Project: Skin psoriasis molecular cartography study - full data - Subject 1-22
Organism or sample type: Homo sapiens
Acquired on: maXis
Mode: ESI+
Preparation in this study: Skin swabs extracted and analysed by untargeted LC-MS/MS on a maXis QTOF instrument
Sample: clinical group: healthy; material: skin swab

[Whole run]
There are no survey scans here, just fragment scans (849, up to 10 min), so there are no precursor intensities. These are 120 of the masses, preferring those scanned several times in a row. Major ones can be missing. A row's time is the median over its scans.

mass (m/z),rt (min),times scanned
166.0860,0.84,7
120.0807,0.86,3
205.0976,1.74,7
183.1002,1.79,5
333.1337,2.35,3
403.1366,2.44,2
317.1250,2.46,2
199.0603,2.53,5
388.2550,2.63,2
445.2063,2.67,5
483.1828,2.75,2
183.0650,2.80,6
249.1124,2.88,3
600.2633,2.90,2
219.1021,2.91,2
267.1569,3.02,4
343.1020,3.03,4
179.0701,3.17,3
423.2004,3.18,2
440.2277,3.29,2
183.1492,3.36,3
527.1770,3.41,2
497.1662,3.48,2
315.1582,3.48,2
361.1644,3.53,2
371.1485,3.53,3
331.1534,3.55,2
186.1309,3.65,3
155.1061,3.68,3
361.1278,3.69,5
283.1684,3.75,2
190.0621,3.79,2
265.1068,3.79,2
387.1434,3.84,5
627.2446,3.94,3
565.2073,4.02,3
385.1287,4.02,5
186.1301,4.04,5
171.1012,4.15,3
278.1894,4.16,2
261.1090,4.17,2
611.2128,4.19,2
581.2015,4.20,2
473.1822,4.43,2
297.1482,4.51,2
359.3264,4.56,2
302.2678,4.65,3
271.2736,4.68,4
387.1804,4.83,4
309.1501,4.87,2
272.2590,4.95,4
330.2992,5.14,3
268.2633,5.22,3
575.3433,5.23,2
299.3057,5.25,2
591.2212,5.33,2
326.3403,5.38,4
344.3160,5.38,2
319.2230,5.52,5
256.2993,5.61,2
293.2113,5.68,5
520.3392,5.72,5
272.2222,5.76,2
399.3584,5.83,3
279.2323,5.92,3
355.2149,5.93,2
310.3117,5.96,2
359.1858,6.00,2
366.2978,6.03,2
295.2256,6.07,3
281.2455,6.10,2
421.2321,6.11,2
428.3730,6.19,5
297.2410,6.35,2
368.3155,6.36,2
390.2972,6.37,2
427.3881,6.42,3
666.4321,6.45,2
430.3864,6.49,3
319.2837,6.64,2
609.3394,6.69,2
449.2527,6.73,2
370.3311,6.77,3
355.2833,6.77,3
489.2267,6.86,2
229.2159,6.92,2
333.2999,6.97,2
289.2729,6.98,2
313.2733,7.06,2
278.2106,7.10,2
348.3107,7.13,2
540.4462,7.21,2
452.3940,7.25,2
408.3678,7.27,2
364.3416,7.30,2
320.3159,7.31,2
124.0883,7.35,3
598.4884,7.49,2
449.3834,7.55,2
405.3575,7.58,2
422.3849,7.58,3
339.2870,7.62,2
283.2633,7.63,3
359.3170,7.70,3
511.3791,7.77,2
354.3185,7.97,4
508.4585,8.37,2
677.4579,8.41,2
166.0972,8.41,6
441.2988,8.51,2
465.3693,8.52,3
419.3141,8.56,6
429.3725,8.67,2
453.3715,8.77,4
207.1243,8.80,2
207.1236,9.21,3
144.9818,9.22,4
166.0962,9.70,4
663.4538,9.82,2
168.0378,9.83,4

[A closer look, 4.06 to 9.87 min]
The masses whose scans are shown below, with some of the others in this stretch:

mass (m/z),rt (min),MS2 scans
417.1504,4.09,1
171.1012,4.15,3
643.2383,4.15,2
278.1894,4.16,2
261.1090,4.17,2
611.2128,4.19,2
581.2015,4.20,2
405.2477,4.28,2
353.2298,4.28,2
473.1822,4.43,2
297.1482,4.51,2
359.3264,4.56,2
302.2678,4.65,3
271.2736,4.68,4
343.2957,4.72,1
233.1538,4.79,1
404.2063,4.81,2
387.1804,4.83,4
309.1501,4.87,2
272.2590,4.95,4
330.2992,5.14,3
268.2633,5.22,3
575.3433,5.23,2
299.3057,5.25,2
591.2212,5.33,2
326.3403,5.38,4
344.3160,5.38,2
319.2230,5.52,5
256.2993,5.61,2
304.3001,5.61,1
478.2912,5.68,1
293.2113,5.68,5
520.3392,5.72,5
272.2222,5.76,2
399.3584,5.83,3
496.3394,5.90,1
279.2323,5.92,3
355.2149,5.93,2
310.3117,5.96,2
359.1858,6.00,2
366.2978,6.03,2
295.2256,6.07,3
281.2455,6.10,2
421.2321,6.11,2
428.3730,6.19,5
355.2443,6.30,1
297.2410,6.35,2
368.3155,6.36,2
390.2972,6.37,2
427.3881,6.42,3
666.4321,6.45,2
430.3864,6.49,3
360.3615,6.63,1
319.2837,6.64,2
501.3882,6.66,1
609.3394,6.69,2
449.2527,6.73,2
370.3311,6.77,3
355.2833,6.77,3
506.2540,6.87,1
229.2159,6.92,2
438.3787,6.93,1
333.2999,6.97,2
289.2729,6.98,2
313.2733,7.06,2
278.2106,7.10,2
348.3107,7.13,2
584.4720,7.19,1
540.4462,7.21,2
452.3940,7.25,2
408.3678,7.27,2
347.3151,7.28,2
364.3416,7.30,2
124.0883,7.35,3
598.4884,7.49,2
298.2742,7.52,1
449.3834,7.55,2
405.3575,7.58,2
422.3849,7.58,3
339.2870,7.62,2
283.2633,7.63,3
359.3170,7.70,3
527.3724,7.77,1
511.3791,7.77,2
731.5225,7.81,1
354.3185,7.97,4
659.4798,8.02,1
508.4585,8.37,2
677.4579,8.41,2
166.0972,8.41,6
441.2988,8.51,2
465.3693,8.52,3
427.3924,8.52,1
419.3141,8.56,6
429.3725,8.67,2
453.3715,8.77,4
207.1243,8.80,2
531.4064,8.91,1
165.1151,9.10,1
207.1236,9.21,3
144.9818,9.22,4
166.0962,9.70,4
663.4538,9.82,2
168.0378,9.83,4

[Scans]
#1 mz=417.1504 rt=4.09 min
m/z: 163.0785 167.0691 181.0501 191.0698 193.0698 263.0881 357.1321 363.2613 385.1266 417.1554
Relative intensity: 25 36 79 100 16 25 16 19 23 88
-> Best ion formula, uncertain: C22H25O8+. This scan alone may not settle the call. Confidence 0.67.
Peak assignments: m/z 417.1554 precursor; m/z 385.1266 C21H21O7+ (CH4O lost); m/z 357.1321 C20H21O6+ (C2H4O2 lost); m/z 193.0698 C7H13O6+; m/z 191.0698 C11H11O3+; m/z 181.0501 C9H9O4+; m/z 167.0691 C9H11O3+

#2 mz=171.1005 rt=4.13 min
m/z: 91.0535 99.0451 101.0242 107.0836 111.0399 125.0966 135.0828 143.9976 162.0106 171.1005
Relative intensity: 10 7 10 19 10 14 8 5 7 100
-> Composition C9H15O3+; not identified further. This scan alone may not settle the call.

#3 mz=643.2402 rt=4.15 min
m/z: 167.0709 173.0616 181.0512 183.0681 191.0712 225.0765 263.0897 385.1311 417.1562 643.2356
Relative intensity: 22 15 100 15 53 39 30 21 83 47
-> Ion C33H39O13+, likely [M+H]+ of C33H38O13; structure open. Confidence 0.84. Class: Furanoid lignans.
Ranked candidates for C33H38O13 [M+H]+: HDPP-syringaresinol, COc1cc(C(=O)C(CO)Oc2c(OC)cc(C3OCC4C(c5cc(OC)c(O)c(OC)c5)OCC34)cc2OC)cc(OC)c1O (in silico) 0.19; COc1cc(C2OCC3C(c4cc(OC)c(OC(CO)C(=O)c5ccc(OC)c(O)c5OC)c(OC)c4)OCC23)cc(OC)c1O (in silico) 0.03; something else 0.78
Peak assignments: m/z 643.2356 precursor; m/z 417.1562 C22H25O8+; m/z 385.1311 C14H25O12+; m/z 263.0897 C14H15O5+; m/z 225.0765 C11H13O5+; m/z 191.0712 C11H11O3+; m/z 167.0709 C9H11O3+

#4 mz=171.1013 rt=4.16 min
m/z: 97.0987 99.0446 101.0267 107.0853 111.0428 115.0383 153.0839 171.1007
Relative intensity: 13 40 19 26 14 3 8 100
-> Ion C9H15O3+, likely [M+H]+ of C9H14O3; structure open. Confidence 0.84.
Peak assignments: m/z 171.1007 precursor; m/z 115.0383 C5H7O3+ (C4H8 lost); m/z 111.0428 C6H7O2+ (C3H8O lost); m/z 107.0853 C8H11+ (CH2O2 + H2O lost); m/z 99.0446 C5H7O2+ (C4H8O lost)

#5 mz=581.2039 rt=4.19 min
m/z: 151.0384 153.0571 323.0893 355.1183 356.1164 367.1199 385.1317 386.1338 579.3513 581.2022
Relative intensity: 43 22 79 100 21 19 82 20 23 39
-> Best ion formula, uncertain: C29H34NaO11+. This scan alone may not settle the call. Confidence 0.70.
Peak assignments: m/z 581.2022 precursor; m/z 151.0384 C8H7O3+

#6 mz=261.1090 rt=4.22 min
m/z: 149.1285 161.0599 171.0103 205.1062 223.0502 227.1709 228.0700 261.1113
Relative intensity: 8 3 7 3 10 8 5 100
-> Best ion formula, uncertain: C13H18NaO4+. This scan alone may not settle the call.

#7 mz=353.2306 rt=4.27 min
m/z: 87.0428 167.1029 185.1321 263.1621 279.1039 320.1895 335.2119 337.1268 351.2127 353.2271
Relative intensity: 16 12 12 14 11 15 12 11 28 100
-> Fragments with one fitting formula: 87.0428 C4H7O2+.

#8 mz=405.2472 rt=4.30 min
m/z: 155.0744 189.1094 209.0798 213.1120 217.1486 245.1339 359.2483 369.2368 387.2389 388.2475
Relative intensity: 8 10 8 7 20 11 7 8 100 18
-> Best ion formula, uncertain: C21H35F2O5+. This scan alone may not settle the call.

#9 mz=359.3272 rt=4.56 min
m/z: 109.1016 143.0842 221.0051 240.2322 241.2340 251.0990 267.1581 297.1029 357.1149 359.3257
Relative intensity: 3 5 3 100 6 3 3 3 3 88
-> Likely CCCCCCCCCCCC(=O)NCCC[N+](C)(C)CC(O)CO or a close isomer (C20H43N2O3, [M]+). Confidence 0.71. Class: Fatty Acyls.
Peak assignments: m/z 359.3257 precursor; m/z 240.2322 C15H30NO+ (C5H13NO2 lost); m/z 143.0842 C11H11+

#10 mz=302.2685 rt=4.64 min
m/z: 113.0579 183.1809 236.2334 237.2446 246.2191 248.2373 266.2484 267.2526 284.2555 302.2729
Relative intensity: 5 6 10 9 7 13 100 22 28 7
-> Ion C17H36NO3+, likely [M+H]+ of C17H35NO3; structure open. This scan alone may not settle the call. Confidence 0.74.
Peak assignments: m/z 266.2484 C17H32NO+ (2 H2O lost); m/z 248.2373 C17H30N+ (3 H2O lost)

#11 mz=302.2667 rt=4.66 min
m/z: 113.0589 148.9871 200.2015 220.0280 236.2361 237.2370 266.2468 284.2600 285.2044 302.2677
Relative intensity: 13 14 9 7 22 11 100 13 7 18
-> Best ion formula, uncertain: C17H36NO3+. This scan alone may not settle the call. Confidence 0.90.
Ranked candidates for C17H35NO3 [M+H]+: 2-(1-hydroxytridecyl)pyrrolidine-3,4-diol, CCCCCCCCCCCCC(O)C1NCC(O)C1O 0.08; 2-dodecyl-5-(hydroxymethyl)pyrrolidine-3,4-diol, CCCCCCCCCCCCC1NC(CO)C(O)C1O 0.05; something else 0.87
Peak assignments: m/z 302.2677 precursor; m/z 284.2600 C17H34NO2+ (H2O lost); m/z 266.2468 C17H32NO+ (2 H2O lost); m/z 236.2361 C16H30N+; m/z 200.2015 C12H26NO+ (C5H10O2 lost); m/z 113.0589 C6H9O2+

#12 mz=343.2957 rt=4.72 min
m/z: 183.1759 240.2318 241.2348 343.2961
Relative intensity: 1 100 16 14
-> Composition C19H39N2O3+; not identified further. Confidence 1.00. Class: Carboxylic acids and derivatives.
Peak assignments: m/z 343.2961 precursor; m/z 240.2318 C15H30NO+ (C4H9NO2 lost)

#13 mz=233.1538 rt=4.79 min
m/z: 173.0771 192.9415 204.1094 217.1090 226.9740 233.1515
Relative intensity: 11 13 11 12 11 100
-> Best ion formula, uncertain: C15H21O2+.

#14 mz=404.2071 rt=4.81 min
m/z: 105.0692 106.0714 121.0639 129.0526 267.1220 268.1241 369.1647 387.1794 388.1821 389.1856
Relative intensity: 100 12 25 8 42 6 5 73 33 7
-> Ion C22H30NO6+, likely [M+NH4]+ of C22H26O6; structure open. Confidence 0.95.
Ranked candidates for C22H26O6 [M+NH4]+: Cc1ccc(C2OC3COC(c4ccc(C)cc4)OC3C(C(O)CO)O2)cc1 0.47; Cc1cccc(C2OC3COC(c4cccc(C)c4)OC3C(C(O)CO)O2)c1 0.06; Cc1ccccc1C1OC2COC(c3ccccc3C)OC2C(C(O)CO)O1 0.05; Cc1ccc(C2OCC(C3OC(c4ccc(C)cc4)OC3C(O)CO)O2)cc1 0.04; something else 0.38
Peak assignments: m/z 387.1794 C22H27O6+ (NH3 lost); m/z 267.1220 C14H19O5+ (C8H11NO lost); m/z 121.0639 C8H9O+; m/z 105.0692 C8H9+

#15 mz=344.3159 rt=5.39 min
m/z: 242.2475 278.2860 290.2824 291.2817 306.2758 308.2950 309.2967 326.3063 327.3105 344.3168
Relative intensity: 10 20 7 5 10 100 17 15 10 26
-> Ion C20H42NO3+, likely [M+H]+ of C20H41NO3; structure open. Confidence 0.95.
Peak assignments: m/z 344.3168 precursor; m/z 326.3063 C20H40NO2+ (H2O lost); m/z 308.2950 C20H38NO+ (2 H2O lost); m/z 290.2824 C20H36N+ (3 H2O lost); m/z 278.2860 C19H36N+; m/z 242.2475 C15H32NO+ (C5H10O2 lost)

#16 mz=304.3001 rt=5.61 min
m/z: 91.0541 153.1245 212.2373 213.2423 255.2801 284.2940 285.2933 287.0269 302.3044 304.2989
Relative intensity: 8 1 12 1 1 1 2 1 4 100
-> [M]+ of C21H38N: Benzododecinium, CCCCCCCCCCCC[N+](C)(C)Cc1ccccc1, or an isomer much like it. Confidence 0.98. Class: Benzene and substituted derivatives.
Peak assignments: m/z 304.2989 precursor; m/z 212.2373 C14H30N+ (C7H8 lost); m/z 91.0541 C7H7+

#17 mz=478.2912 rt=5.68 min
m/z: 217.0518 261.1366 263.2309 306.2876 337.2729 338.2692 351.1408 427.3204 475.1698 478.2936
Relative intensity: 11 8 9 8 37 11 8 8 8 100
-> LPE 18:2, C23H44NO7P, [M+H]+; lysophosphatidylethanolamine by its class-specific fragments.
Peak assignments: m/z 478.2936 precursor; m/z 338.2692 C20H36NO3+ (C3H9O4P lost); m/z 337.2729 C21H37O3+ (C2H8NO4P lost); m/z 261.1366 C15H19NO3+•

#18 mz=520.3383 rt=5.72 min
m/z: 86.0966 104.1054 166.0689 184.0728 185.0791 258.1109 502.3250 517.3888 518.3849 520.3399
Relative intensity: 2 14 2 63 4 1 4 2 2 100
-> LPC 18:2, C26H50NO7P, [M+H]+; lysophosphatidylcholine by its class-specific fragments.
Peak assignments: m/z 520.3399 precursor; m/z 502.3250 C26H49NO6P+ (H2O lost); m/z 184.0728 C5H15NO4P+

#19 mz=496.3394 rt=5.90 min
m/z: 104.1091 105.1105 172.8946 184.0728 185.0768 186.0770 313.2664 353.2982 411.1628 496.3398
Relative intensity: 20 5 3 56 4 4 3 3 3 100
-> Composition C24H51NO7P+; not identified further. Confidence 1.00. Class: Glycerophospholipids.
Peak assignments: m/z 496.3398 precursor; m/z 184.0728 C5H15NO4P+

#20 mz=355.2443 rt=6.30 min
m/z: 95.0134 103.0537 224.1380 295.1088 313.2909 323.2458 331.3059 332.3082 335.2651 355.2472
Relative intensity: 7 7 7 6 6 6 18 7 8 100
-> Fragments with one fitting formula: 103.0537 C8H7+, 95.0134 C5H3O2+.

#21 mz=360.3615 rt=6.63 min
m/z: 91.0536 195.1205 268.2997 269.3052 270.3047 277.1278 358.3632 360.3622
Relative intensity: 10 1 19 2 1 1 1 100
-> [M]+ of C25H46N: Cetalkonium, CCCCCCCCCCCCCCCC[N+](C)(C)Cc1ccccc1, or an isomer much like it. Confidence 0.97. Class: Benzene and substituted derivatives.
Peak assignments: m/z 360.3622 precursor; m/z 268.2997 C18H38N+ (C7H8 lost); m/z 91.0536 C7H7+

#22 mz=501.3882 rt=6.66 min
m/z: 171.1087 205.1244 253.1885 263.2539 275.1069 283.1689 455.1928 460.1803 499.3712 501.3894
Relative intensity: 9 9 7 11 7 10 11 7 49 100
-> Unknown.

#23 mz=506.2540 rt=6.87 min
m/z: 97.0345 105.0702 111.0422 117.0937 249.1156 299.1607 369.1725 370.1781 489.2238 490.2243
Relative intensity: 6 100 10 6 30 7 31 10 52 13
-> Composition C30H36NO6+; not identified further. Confidence 0.93.
Peak assignments: m/z 489.2238 C30H33O6+ (NH3 lost); m/z 369.1725 C25H23NO2+•; m/z 249.1156 C17H15NO+•; m/z 105.0702 C8H9+

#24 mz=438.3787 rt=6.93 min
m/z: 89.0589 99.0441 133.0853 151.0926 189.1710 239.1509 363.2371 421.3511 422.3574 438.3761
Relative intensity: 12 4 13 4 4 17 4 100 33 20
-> Ion C23H52NO6+, likely [M+NH4]+ of C23H48O6; structure open. Confidence 0.93. Class: Organooxygen compounds.
Ranked candidates for C23H48O6 [M+NH4]+: 2-[2-[2-[2-(2-tridecoxyethoxy)ethoxy]ethoxy]ethoxy]ethanol, CCCCCCCCCCCCCOCCOCCOCCOCCOCCO 0.37; CCCCCCCCCCC(C)COCCOCCOCCOCCOCCO (in silico) 0.03; something else 0.60
Peak assignments: m/z 438.3761 precursor; m/z 421.3511 C23H49O6+ (NH3 lost); m/z 99.0441 C5H7O2+

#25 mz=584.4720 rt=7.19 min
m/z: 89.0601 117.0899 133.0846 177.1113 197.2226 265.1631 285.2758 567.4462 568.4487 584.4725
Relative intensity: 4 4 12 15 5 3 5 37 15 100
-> Ion C30H66NO9+, likely [M+NH4]+ of C30H62O9; structure open. Confidence 0.91. Class: Organooxygen compounds.
Ranked candidates for C30H62O9 [M+NH4]+: CCCCCCCCCCCCCCOCCOCCOCCOCCOCCOCCOCCOCCO 0.51; something else 0.49
Peak assignments: m/z 584.4725 precursor; m/z 567.4462 C30H63O9+ (NH3 lost); m/z 265.1631 C12H25O6+; m/z 177.1113 C8H17O4+; m/z 133.0846 C6H13O3+; m/z 117.0899 C6H13O2+; m/z 89.0601 C4H9O2+

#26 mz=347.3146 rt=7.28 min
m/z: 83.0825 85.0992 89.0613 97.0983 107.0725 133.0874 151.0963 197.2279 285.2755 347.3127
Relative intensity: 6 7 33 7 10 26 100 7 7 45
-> Tentatively 2-[2-(2-tetradecoxyethoxy)ethoxy]ethanol, CCCCCCCCCCCCCCOCCOCCOCCO or a related isomer (C20H42O4, [M+H]+). Confidence 0.58. Class: Organooxygen compounds. This scan alone may not settle the call.
Peak assignments: m/z 347.3127 precursor; m/z 151.0963 C6H15O4+ (C14H28 lost)

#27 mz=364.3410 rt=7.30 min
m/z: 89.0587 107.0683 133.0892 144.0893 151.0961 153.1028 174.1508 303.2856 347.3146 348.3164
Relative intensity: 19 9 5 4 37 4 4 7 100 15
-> Comes out with scan 26, and together they fit one molecule, C20H42O4, as [M+H]+ there and [M+NH4]+ here. So this ion is probably C20H46NO4+.
Peak assignments: m/z 347.3146 C20H43O4+ (NH3 lost); m/z 151.0961 C6H15O4+

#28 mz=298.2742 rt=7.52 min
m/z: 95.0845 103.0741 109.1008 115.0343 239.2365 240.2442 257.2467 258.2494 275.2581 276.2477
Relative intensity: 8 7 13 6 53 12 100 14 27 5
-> Composition C18H36NO2+; not identified further. Possibly formed in the source. Confidence 0.95.
Peak assignments: m/z 257.2467 C16H33O2+ (C2H3N lost); m/z 239.2365 C16H31O+ (C2H5NO lost); m/z 109.1008 C8H13+ (C10H23NO2 lost); m/z 103.0741 C5H11O2+ (C13H25N lost); m/z 95.0845 C7H11+

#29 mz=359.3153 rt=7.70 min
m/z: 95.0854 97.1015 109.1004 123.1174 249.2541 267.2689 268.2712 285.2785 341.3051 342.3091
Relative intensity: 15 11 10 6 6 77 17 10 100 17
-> Composition C21H43O4+; not identified further. Confidence 1.00. Class: Glycerolipids.
Peak assignments: m/z 341.3051 C21H41O3+ (H2O lost); m/z 285.2785 C18H37O2+ (C3H6O2 lost); m/z 267.2689 C18H35O+ (C3H8O3 lost); m/z 123.1174 C9H15+; m/z 109.1004 C8H13+; m/z 97.1015 C7H13+; m/z 95.0854 C7H11+

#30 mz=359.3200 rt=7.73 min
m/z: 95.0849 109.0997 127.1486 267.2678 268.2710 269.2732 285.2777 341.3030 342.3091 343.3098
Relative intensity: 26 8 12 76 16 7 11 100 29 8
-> Fragments with one fitting formula: 127.1486 C9H19+.

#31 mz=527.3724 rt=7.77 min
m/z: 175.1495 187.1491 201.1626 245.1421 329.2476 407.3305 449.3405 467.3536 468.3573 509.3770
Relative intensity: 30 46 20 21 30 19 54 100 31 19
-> Composition C33H51O5+; not identified further. Confidence 0.99.
Ranked candidates for C33H50O5 [M+H]+: COC(=O)C12CCC3(C)C(=CCC4C5(C)CCC(=O)C(C)(C)C5CCC43C)C1CC(C)(C)C(OC(C)=O)C2 0.06; COC(=O)C12CCC(C)=C(C=CC34OC3(C)CCC3C(C)(C)C(OC(C)=O)CCC34C)C1CC(C)(C)CC2 0.05; something else 0.89
Peak assignments: m/z 467.3536 C31H47O3+ (C2H4O2 lost); m/z 449.3405 C31H45O2+ (C2H6O3 lost); m/z 407.3305 C29H43O+ (C4H8O4 lost); m/z 329.2476 C22H33O2+ (C11H18O3 lost); m/z 201.1626 C15H21+; m/z 187.1491 C14H19+

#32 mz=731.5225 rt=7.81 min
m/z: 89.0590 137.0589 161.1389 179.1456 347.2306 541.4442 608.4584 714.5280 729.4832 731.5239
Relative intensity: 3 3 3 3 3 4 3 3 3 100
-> Best ion formula, uncertain: C38H76NaO11+. Another ion of the same compound would help confirm this.

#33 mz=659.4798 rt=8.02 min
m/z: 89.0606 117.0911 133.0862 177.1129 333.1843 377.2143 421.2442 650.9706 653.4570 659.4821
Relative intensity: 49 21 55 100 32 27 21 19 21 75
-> Fragments with one fitting formula: 89.0606 C4H9O2+.

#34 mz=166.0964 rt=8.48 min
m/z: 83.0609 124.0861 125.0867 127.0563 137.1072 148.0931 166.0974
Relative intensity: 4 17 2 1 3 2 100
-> Ion C8H12N3O+, likely [M+H]+ of C8H11N3O; structure open. Confidence 0.96.
Peak assignments: m/z 166.0974 precursor; m/z 124.0861 C6H10N3+ (C2H2O lost); m/z 83.0609 C4H7N2+ (C4H5NO lost)

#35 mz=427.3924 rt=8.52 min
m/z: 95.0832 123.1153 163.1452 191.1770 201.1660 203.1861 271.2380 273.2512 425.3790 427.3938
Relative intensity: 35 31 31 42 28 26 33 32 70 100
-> Composition C30H51O+; not identified further. Much of the strong signal is not assigned to this ion.

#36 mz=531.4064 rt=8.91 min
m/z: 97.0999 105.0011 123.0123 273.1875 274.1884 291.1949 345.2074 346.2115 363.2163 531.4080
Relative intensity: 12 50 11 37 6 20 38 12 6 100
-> Level 3: C30H58O5S | [M+H]+ | CCCCCCCCCCCCOC(=O)CCSCCC(=O)OCCCCCCC(O)CCCCC or isomer Branching and double-bond position are not determined by this spectrum. Class: Organic acids and derivatives / Carboxylic acids and derivatives.
Peak assignments: m/z 531.4080 precursor; m/z 345.2074 C18H33O4S+ (C12H26O lost); m/z 291.1949 C18H27O3+; m/z 273.1875 C15H29O2S+; m/z 105.0011 C3H5O2S+; m/z 97.0999 C7H13+

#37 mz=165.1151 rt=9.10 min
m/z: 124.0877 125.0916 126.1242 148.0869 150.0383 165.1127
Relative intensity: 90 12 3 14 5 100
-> Composition C8H13N4+; not identified further. Confidence 0.91.
Peak assignments: m/z 165.1127 precursor; m/z 148.0869 C8H10N3+ (NH3 lost); m/z 124.0877 C6H10N3+ (C2H3N lost)

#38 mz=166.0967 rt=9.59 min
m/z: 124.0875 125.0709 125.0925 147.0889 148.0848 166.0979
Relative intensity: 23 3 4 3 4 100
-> Ion C8H12N3O+, likely [M+H]+ of C8H11N3O; structure open. Confidence 0.99. Class: Organonitrogen compounds.
Ranked candidates for C8H11N3O [M+H]+: N-(4,6-dimethylpyrimidin-2-yl)acetamide, CC(=O)Nc1nc(C)cc(C)n1 0.05; N-(2,5-dimethylpyrimidin-4-yl)acetamide, CC(=O)Nc1nc(C)ncc1C (in silico) 0.05; something else 0.90
Peak assignments: m/z 166.0979 precursor; m/z 125.0709 C6H9N2O+ (C2H3N lost); m/z 124.0875 C6H10N3+ (C2H2O lost)

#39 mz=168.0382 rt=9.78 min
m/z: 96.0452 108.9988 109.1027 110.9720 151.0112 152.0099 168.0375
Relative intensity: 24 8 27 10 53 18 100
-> Precursor loses NH3 to 151.0112.

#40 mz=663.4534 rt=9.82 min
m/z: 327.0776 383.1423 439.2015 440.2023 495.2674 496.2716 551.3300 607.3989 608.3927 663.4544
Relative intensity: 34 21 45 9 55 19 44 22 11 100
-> [M+H]+ of C42H63O4P. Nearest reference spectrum Tris(2,4-di-tert-butylphenyl)phosphate, CC(C)(C)c1ccc(OP(=O)(Oc2ccc(C(C)(C)C)cc2C(C)(C)C)Oc2ccc(C(C)(C)C)cc2C(C)(C)C)c(C(C)(C)C)c1; the fit is partial, so an isomer is as likely. (Organic acids and derivatives / Organic phosphoric acids and derivatives).
Peak assignments: m/z 663.4544 precursor; m/z 551.3300 C34H48O4P+ (C8H16 lost); m/z 495.2674 C30H40O4P+ (C12H24 lost); m/z 439.2015 C26H32O4P+; m/z 383.1423 C22H24O4P+

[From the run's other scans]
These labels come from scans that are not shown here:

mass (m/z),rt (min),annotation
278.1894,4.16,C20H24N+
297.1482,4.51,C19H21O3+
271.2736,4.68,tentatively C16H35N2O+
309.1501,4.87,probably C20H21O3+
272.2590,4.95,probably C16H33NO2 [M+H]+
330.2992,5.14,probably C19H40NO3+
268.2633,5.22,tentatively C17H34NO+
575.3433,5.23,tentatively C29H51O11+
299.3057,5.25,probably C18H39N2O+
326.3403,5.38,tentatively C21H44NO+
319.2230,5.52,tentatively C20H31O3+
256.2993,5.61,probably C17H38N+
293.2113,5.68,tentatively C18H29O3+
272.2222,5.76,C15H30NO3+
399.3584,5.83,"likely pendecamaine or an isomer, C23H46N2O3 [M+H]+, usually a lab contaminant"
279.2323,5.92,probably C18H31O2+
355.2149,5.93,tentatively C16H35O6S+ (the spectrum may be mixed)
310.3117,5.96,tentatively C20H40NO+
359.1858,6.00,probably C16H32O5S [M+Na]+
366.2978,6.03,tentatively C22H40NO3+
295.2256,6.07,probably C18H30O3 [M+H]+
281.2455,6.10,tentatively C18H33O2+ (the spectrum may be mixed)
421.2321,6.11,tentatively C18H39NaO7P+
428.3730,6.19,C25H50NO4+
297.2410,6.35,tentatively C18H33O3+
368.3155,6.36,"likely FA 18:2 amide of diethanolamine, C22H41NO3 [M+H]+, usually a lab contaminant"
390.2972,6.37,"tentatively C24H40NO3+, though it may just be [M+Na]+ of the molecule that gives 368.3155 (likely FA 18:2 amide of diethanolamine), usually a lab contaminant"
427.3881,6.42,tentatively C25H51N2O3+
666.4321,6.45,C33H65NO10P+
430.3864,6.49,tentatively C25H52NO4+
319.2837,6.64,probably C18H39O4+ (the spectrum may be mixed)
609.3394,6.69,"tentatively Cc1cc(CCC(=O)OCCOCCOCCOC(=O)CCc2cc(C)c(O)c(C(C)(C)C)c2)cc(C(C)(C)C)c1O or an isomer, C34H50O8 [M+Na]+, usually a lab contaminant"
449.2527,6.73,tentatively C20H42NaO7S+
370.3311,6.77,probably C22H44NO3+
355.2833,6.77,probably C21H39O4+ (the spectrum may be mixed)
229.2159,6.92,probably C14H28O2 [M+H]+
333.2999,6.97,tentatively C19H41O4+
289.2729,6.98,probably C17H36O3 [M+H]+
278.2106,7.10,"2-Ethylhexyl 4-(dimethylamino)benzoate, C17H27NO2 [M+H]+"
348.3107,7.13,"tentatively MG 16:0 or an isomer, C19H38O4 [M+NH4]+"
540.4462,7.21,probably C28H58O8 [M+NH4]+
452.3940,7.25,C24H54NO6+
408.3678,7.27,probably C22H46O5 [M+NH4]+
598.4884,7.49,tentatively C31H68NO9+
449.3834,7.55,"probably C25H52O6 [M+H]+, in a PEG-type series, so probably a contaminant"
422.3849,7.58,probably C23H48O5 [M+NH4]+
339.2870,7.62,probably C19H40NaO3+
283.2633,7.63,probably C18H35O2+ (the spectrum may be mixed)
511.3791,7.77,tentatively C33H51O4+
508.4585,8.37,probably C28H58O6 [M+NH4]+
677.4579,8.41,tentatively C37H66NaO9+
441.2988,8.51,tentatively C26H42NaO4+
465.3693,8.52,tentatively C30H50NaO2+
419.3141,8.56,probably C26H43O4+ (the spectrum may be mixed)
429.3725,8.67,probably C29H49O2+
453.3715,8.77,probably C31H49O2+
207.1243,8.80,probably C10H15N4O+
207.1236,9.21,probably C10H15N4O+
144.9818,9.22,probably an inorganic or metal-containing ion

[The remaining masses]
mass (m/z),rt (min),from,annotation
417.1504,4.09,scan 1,tentatively C22H25O8+
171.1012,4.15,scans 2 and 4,probably C9H14O3 [M+H]+
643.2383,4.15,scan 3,probably C33H38O13 [M+H]+
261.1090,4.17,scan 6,tentatively C13H18NaO4+
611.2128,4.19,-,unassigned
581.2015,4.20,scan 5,tentatively C29H34NaO11+
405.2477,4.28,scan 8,tentatively C21H35F2O5+
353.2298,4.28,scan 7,unassigned
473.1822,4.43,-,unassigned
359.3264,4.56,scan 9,"likely CCCCCCCCCCCC(=O)NCCC[N+](C)(C)CC(O)CO or an isomer, C20H43N2O3 [M]+, usually a lab contaminant"
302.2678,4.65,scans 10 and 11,probably C17H35NO3 [M+H]+
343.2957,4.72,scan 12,C19H39N2O3+
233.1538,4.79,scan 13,tentatively C15H21O2+
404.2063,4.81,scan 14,probably C22H26O6 [M+NH4]+
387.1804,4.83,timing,probably [M+H]+ of the molecule that gives 404.2063 (C22H26O6)
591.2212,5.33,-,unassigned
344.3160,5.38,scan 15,probably C20H41NO3 [M+H]+
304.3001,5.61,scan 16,"Benzododecinium or an isomer, C21H38N [M]+, usually a lab contaminant"
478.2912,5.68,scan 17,"LPE 18:2, C23H44NO7P [M+H]+"
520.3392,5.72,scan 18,"LPC 18:2, C26H50NO7P [M+H]+"
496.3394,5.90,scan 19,C24H51NO7P+
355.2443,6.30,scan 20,unassigned
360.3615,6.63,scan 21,"Cetalkonium or an isomer, C25H46N [M]+, usually a lab contaminant"
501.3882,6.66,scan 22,unassigned
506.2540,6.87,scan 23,C30H36NO6+
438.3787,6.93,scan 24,"probably C23H48O6 [M+NH4]+, in a PEG-type series, so probably a contaminant"
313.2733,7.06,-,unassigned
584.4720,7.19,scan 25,probably C30H62O9 [M+NH4]+
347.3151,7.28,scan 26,"tentatively 2-[2-(2-tetradecoxyethoxy)ethoxy]ethanol or an isomer, C20H42O4 [M+H]+, usually a lab contaminant"
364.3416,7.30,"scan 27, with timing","probably [M+NH4]+ of the molecule that gives 347.3151 (tentatively 2-[2-(2-tetradecoxyethoxy)ethoxy]ethanol or an isomer), usually a lab contaminant"
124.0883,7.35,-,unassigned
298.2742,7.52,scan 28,C18H36NO2+
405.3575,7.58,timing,probably [M+H]+ of the molecule that gives 422.3849 (C23H48O5)
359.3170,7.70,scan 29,C21H43O4+
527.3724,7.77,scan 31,C33H51O5+
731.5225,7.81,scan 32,tentatively C38H76NaO11+
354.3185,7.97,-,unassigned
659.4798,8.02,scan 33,unassigned
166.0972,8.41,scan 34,probably C8H11N3O [M+H]+
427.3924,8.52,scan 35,probably C30H51O+ (the spectrum may be mixed)
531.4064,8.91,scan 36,"tentatively CCCCCCCCCCCCOC(=O)CCSCCC(=O)OCCCCCCC(O)CCCCC or an isomer, C30H58O5S [M+H]+, usually a lab contaminant"
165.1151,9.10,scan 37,C8H13N4+
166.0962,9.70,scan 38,probably C8H11N3O [M+H]+
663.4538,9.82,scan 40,"tentatively Tris(2,4-di-tert-butylphenyl)phosphate or an isomer, C42H63O4P [M+H]+, usually a lab contaminant"
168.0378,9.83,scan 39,unassigned

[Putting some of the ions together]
- At 4.81 min, 2 masses probably come from one molecule, C22H26O6: 404.2063 [M+NH4]+ and 387.1804 [M+H]+.
- At 7.28 min, 2 masses probably come from one molecule, tentatively 2-[2-(2-tetradecoxyethoxy)ethoxy]ethanol or an isomer (C20H42O4), usually a lab contaminant: 347.3151 [M+H]+ and 364.3416 [M+NH4]+.
- At 7.58 min, 2 masses probably come from one molecule, C23H48O5: 422.3849 [M+NH4]+ and 405.3575 [M+H]+.